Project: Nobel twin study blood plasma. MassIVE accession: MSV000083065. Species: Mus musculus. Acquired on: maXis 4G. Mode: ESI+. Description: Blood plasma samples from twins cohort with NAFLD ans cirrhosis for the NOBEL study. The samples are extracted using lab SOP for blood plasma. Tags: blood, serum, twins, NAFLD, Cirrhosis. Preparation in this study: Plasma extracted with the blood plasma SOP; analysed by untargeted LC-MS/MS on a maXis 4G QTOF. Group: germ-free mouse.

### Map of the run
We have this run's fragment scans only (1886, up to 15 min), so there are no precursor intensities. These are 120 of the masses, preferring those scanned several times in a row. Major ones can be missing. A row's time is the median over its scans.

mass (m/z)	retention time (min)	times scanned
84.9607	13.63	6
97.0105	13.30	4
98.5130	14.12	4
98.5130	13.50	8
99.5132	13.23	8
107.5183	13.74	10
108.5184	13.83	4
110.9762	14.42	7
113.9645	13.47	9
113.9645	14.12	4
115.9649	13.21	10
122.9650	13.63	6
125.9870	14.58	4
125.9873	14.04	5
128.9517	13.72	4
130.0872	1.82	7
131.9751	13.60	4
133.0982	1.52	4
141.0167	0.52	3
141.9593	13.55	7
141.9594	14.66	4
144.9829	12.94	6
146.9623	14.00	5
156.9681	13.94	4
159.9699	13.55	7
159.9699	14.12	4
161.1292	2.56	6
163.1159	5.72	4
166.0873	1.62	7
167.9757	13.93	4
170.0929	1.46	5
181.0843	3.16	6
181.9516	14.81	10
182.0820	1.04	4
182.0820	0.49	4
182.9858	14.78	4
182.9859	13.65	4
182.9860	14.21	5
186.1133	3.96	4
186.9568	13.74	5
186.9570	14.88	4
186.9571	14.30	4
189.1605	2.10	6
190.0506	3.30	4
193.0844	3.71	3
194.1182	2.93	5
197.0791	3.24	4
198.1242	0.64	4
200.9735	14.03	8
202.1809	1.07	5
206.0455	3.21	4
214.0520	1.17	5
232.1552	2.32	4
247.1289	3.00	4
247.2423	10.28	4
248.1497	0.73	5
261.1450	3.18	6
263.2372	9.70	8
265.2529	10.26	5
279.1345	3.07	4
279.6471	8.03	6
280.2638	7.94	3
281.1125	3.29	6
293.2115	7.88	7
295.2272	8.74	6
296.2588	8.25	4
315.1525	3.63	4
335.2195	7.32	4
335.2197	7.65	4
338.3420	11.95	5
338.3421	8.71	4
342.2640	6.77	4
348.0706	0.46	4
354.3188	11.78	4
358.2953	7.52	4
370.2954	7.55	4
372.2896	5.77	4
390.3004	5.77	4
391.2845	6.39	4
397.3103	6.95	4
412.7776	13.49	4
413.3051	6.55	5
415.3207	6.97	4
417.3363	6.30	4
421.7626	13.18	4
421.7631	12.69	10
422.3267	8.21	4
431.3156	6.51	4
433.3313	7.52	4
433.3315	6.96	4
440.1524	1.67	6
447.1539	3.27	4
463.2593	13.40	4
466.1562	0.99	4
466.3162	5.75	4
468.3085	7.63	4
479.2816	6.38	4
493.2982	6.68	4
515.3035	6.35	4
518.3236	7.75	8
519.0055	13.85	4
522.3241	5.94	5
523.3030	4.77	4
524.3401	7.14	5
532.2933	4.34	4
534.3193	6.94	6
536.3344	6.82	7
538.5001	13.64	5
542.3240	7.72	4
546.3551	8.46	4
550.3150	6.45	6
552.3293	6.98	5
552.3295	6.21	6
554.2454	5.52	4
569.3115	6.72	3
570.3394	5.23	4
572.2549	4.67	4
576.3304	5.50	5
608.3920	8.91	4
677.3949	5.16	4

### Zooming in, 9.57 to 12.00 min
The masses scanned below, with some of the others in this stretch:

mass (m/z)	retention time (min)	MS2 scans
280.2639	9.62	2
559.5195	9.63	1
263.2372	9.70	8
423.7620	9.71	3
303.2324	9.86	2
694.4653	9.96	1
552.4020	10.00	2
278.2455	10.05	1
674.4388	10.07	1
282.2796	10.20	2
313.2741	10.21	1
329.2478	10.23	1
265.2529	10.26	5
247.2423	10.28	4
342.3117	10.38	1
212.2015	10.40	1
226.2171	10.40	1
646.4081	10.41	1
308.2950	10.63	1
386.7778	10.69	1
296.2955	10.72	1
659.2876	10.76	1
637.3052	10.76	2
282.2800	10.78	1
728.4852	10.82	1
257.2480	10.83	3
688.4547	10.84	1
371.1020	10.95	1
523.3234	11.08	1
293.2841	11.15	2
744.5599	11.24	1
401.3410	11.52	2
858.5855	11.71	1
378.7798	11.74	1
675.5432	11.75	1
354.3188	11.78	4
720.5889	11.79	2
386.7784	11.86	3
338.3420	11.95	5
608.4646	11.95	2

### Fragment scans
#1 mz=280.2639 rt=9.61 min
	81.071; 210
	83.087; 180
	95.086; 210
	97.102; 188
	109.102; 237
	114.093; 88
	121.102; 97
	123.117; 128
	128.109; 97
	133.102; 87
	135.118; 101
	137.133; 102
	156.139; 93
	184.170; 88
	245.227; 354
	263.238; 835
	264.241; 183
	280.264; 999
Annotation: Ion formula C18H34NO+; adduct and structure open. Estimated probability 1.00.
Fragment ions:
81.071 = C6H9+
83.087 = C6H11+
95.086 = C7H11+
97.102 = C7H13+
109.102 = C8H13+
121.102 = C9H13+
123.117 = C9H15+
128.109 = C7H14NO+
133.102 = C10H13+
135.118 = C10H15+
137.133 = C10H17+
156.139 = C9H18NO+
184.170 = C11H22NO+ loss of C7H12
245.227 = C18H29+ loss of H2O + NH3
263.238 = C18H31O+ loss of NH3
280.264 = C18H34NO+ precursor

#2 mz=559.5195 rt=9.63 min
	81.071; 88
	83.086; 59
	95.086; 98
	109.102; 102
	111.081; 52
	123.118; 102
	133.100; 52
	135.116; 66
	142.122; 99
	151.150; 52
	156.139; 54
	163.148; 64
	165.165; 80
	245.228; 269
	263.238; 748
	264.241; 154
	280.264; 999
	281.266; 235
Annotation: Ion formula C36H67N2O2+; adduct and structure open. Estimated probability 0.97.
Fragment ions:
81.071 = C6H9+
83.086 = C6H11+
95.086 = C7H11+
109.102 = C8H13+
111.081 = C7H11O+
123.118 = C9H15+
151.150 = C11H19+
156.139 = C9H18NO+
165.165 = C12H21+
245.228 = C18H29+
263.238 = C18H31O+
280.264 = C18H34NO+

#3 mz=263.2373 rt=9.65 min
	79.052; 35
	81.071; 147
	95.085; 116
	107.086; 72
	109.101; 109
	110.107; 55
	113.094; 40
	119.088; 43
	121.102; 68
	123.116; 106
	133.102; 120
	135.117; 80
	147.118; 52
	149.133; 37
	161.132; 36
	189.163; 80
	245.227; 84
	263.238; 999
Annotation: Ion formula C18H31O+; adduct and structure open.

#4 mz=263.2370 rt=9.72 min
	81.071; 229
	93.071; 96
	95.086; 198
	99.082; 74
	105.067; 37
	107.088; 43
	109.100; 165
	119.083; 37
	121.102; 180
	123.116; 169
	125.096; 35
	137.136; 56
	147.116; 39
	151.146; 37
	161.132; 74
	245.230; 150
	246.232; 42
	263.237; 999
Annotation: Ion formula C18H31O+; adduct and structure open.

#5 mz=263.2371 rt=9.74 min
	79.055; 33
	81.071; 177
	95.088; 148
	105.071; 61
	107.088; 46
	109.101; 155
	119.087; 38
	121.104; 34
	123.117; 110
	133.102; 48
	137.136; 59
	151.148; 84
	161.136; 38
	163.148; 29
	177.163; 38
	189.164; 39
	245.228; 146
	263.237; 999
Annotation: Likely formula C18H30O ([M+H]+, ion C18H31O+). Estimated probability 0.71. Likely class: Fatty Acyls. A better scan would help confirm this.
Ranked candidates for C18H30O [M+H]+:
octadeca-8,10,12-trien-2-one, CCCCCC=CC=CC=CCCCCCC(C)=O (0.08)
not listed (0.92)
Fragment ions:
79.055 = C6H7+
81.071 = C6H9+
105.071 = C8H9+
109.101 = C8H13+
123.117 = C9H15+
133.102 = C10H13+
151.148 = C11H19+
245.228 = C18H29+ loss of H2O
263.237 = C18H31O+ precursor

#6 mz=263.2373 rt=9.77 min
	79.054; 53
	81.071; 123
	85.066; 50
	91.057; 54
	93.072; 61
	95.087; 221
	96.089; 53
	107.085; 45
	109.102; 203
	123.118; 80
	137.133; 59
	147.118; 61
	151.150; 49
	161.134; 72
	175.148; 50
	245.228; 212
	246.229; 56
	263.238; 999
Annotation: Ion formula C18H31O+; adduct and structure open. Estimated probability 1.00. Likely class: Fatty Acyls.
Fragment ions:
79.054 = C6H7+
81.071 = C6H9+
95.087 = C7H11+
109.102 = C8H13+
123.118 = C9H15+
137.133 = C10H17+
147.118 = C11H15+
151.150 = C11H19+
161.134 = C12H17+
245.228 = C18H29+ loss of H2O
263.238 = C18H31O+ precursor

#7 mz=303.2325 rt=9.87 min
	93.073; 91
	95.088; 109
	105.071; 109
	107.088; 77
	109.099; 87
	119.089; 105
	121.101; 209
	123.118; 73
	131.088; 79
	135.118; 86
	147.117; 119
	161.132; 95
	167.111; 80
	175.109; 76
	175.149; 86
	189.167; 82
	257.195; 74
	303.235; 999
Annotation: Ion formula C20H31O2+; adduct and structure open.

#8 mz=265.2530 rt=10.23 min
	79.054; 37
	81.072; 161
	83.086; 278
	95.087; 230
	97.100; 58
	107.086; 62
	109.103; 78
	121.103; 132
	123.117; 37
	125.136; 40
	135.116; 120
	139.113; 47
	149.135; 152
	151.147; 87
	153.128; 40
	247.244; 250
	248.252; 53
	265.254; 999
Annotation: Ion formula C18H33O+; adduct and structure open. A better scan would help confirm this.

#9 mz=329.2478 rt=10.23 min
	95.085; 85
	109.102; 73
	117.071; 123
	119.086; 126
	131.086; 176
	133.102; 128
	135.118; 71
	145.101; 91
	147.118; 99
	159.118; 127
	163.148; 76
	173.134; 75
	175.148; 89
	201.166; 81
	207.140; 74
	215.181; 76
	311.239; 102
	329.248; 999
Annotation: [M+H]+ of C22H32O2. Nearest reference: FA 22:6; the fit is partial. Compound class: fatty acid.
Fragment ions:
109.102 = C8H13+
117.071 = C9H9+
119.086 = C9H11+
131.086 = C10H11+
133.102 = C10H13+
135.118 = C10H15+
145.101 = C11H13+
147.118 = C11H15+
159.118 = C12H15+
173.134 = C13H17+
175.148 = C13H19+
201.166 = C15H21+
207.140 = C13H19O2+
215.181 = C16H23+
311.239 = C22H31O+ loss of H2O
329.248 = C22H33O2+ precursor

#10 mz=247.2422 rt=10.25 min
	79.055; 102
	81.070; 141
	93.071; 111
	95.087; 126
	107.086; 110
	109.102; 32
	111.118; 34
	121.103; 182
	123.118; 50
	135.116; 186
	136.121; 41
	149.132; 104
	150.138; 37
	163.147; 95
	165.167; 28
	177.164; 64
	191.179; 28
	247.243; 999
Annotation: Ion formula C18H31+; adduct and structure open. A better scan would help confirm this.

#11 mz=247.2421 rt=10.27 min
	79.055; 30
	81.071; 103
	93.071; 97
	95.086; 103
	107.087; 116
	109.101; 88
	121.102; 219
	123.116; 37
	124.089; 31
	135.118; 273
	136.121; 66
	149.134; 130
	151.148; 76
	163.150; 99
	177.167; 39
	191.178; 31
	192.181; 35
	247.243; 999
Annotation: Ion formula C18H31+; adduct and structure open. Estimated probability 1.00.
Fragment ions:
79.055 = C6H7+
81.071 = C6H9+
93.071 = C7H9+
95.086 = C7H11+
107.087 = C8H11+
109.101 = C8H13+
121.102 = C9H13+
135.118 = C10H15+
247.243 = C18H31+ precursor

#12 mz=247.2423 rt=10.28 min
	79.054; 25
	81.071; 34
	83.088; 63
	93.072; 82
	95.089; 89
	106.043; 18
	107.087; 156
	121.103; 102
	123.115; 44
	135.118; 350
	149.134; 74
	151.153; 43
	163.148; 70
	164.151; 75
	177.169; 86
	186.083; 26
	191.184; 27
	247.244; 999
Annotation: Ion formula C18H31+; adduct and structure open. A better scan would help confirm this. Estimated probability 0.98.
Fragment ions:
81.071 = C6H9+
107.087 = C8H11+
121.103 = C9H13+
135.118 = C10H15+
149.134 = C11H17+ loss of C7H14
247.244 = C18H31+ precursor

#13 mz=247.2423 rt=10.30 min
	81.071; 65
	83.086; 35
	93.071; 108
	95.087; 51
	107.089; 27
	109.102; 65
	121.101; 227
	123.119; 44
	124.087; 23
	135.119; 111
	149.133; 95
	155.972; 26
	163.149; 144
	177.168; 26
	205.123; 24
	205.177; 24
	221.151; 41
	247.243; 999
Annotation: Ion formula C18H31+; adduct and structure open. Estimated probability 0.98.
Fragment ions:
81.071 = C6H9+
83.086 = C6H11+
93.071 = C7H9+
109.102 = C8H13+
121.101 = C9H13+
149.133 = C11H17+ loss of C7H14
163.149 = C12H19+ loss of C6H12
247.243 = C18H31+ precursor

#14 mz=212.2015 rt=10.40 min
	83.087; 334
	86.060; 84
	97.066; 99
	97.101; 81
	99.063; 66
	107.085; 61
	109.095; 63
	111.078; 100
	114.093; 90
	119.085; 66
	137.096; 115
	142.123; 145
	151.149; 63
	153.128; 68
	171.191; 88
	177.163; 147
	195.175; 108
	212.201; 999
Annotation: Tentative composition C13H26NO+.

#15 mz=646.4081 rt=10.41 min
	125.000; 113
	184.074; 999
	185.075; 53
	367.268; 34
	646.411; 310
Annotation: Tentative composition C33H61NO9P+.
Fragment ions:
125.000 = C2H6O4P+
184.074 = C5H15NO4P+

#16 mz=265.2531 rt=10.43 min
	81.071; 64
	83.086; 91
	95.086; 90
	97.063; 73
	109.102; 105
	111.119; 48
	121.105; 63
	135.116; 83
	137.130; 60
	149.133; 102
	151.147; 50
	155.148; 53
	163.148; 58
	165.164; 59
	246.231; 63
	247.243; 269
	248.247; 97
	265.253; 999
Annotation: Ion formula C18H33O+; adduct and structure open.

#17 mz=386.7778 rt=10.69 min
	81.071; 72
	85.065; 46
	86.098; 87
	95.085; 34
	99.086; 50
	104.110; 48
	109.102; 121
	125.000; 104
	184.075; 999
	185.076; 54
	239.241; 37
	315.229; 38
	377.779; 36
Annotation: Low-mass fragments fit 109.102 C8H13+, 86.098 C5H12N+.

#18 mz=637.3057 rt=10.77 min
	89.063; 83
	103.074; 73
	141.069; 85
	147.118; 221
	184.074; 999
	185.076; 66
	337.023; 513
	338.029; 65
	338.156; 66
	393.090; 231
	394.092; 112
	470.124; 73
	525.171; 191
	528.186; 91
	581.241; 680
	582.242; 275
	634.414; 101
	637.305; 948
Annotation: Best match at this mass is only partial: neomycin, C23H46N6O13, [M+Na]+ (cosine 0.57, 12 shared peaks). Low-mass fragments fit 147.118 C11H15+.

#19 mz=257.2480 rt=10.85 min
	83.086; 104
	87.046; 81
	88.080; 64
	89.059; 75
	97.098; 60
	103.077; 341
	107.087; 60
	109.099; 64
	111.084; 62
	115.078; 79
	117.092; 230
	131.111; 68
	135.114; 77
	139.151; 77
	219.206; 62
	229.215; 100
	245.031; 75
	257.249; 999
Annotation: Likely formula C16H32O2 ([M+H]+, ion C16H33O2+).

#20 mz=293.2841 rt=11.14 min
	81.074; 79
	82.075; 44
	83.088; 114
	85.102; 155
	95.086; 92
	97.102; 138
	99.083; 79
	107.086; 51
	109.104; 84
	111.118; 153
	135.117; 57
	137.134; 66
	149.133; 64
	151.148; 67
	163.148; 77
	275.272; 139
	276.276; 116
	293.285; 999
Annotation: Ion formula C20H37O+; adduct and structure open.

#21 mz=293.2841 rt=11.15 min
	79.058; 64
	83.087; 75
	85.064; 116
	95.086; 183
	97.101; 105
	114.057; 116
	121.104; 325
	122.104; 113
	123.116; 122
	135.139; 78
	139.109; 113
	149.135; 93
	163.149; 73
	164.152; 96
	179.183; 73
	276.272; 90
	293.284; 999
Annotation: Ion formula C20H37O+; adduct and structure open. A better scan would help confirm this.

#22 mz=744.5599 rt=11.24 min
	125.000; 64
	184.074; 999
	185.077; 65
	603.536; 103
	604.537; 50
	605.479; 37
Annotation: Ion formula C41H79NO8P+; adduct and structure open. Estimated probability 1.00. Likely class: Glycerophospholipids.
Fragment ions:
125.000 = C2H6O4P+
184.074 = C5H15NO4P+
603.536 = C39H71O4+

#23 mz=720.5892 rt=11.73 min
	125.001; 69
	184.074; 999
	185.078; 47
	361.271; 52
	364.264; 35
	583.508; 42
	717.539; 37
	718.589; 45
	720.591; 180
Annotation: Level 3: PC O-32:0 | C40H82NO7P | [M+H]+.
Fragment ions:
125.001 = C2H6O4P+
184.074 = C5H15NO4P+

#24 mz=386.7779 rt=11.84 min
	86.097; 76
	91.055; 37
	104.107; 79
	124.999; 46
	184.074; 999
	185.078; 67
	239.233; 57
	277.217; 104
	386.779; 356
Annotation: Low-mass fragments fit 104.107 C5H14NO+, 86.097 C5H12N+.

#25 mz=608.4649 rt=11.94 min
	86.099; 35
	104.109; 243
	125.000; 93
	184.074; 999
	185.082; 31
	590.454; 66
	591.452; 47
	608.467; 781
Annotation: [M+H]+ of LPC 24:0, C32H66NO7P (rule-based lipid annotation).
Fragment ions:
104.109 = C5H14NO+
125.000 = C2H6O4P+
184.074 = C5H15NO4P+
608.467 = C32H67NO7P+ precursor

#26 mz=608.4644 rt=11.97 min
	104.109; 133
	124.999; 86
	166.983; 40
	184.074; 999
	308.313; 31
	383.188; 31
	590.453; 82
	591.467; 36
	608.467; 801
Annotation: Likely formula C32H66NO7P ([M+H]+, ion C32H67NO7P+). A better scan would help confirm this. Estimated probability 0.90.
Fragment ions:
184.074 = C5H15NO4P+
608.467 = C32H67NO7P+ precursor

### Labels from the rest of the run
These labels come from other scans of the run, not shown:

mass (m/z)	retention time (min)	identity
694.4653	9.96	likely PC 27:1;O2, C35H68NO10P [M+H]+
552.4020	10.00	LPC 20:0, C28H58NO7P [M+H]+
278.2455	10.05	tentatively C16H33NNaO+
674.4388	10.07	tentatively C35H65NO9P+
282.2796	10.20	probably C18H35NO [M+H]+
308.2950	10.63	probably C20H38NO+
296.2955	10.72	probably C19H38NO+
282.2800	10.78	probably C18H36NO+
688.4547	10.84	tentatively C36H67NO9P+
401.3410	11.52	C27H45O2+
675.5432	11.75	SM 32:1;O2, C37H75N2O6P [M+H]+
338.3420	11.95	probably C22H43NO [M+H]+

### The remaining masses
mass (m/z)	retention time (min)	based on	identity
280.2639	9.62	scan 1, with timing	probably [M+NH4]+ of the molecule that gives 263.2372 (C18H30O)
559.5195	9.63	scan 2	C36H67N2O2+
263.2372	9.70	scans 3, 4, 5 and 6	probably C18H30O [M+H]+
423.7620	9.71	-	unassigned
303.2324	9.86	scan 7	probably C20H31O2+
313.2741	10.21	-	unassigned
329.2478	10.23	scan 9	tentatively FA 22:6 or an isomer, C22H32O2 [M+H]+
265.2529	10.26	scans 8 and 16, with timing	probably [M+H-NH3]+ of the molecule that gives 282.2796 (C18H35NO)
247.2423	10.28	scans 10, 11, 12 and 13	probably C18H31+
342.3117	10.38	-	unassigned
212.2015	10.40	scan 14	tentatively C13H26NO+
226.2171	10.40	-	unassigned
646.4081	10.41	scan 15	tentatively C33H61NO9P+
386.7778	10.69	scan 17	unassigned
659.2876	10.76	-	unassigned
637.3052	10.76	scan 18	unassigned
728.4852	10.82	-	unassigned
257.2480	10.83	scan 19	probably C16H32O2 [M+H]+
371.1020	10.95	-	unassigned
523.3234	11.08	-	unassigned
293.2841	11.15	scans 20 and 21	probably C20H37O+
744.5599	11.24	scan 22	C41H79NO8P+
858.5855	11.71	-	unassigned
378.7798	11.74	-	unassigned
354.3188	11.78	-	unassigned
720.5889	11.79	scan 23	PC O-32:0, C40H82NO7P [M+H]+
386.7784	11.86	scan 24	unassigned
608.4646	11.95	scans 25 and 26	LPC 24:0, C32H66NO7P [M+H]+

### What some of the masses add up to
- At 9.70 min, 2 masses probably come from one molecule, C18H30O: 263.2372 [M+H]+ and 280.2639 [M+NH4]+.
- At 10.20 min, 2 masses probably come from one molecule, C18H35NO: 282.2796 [M+H]+ and 265.2529 [M+H-NH3]+.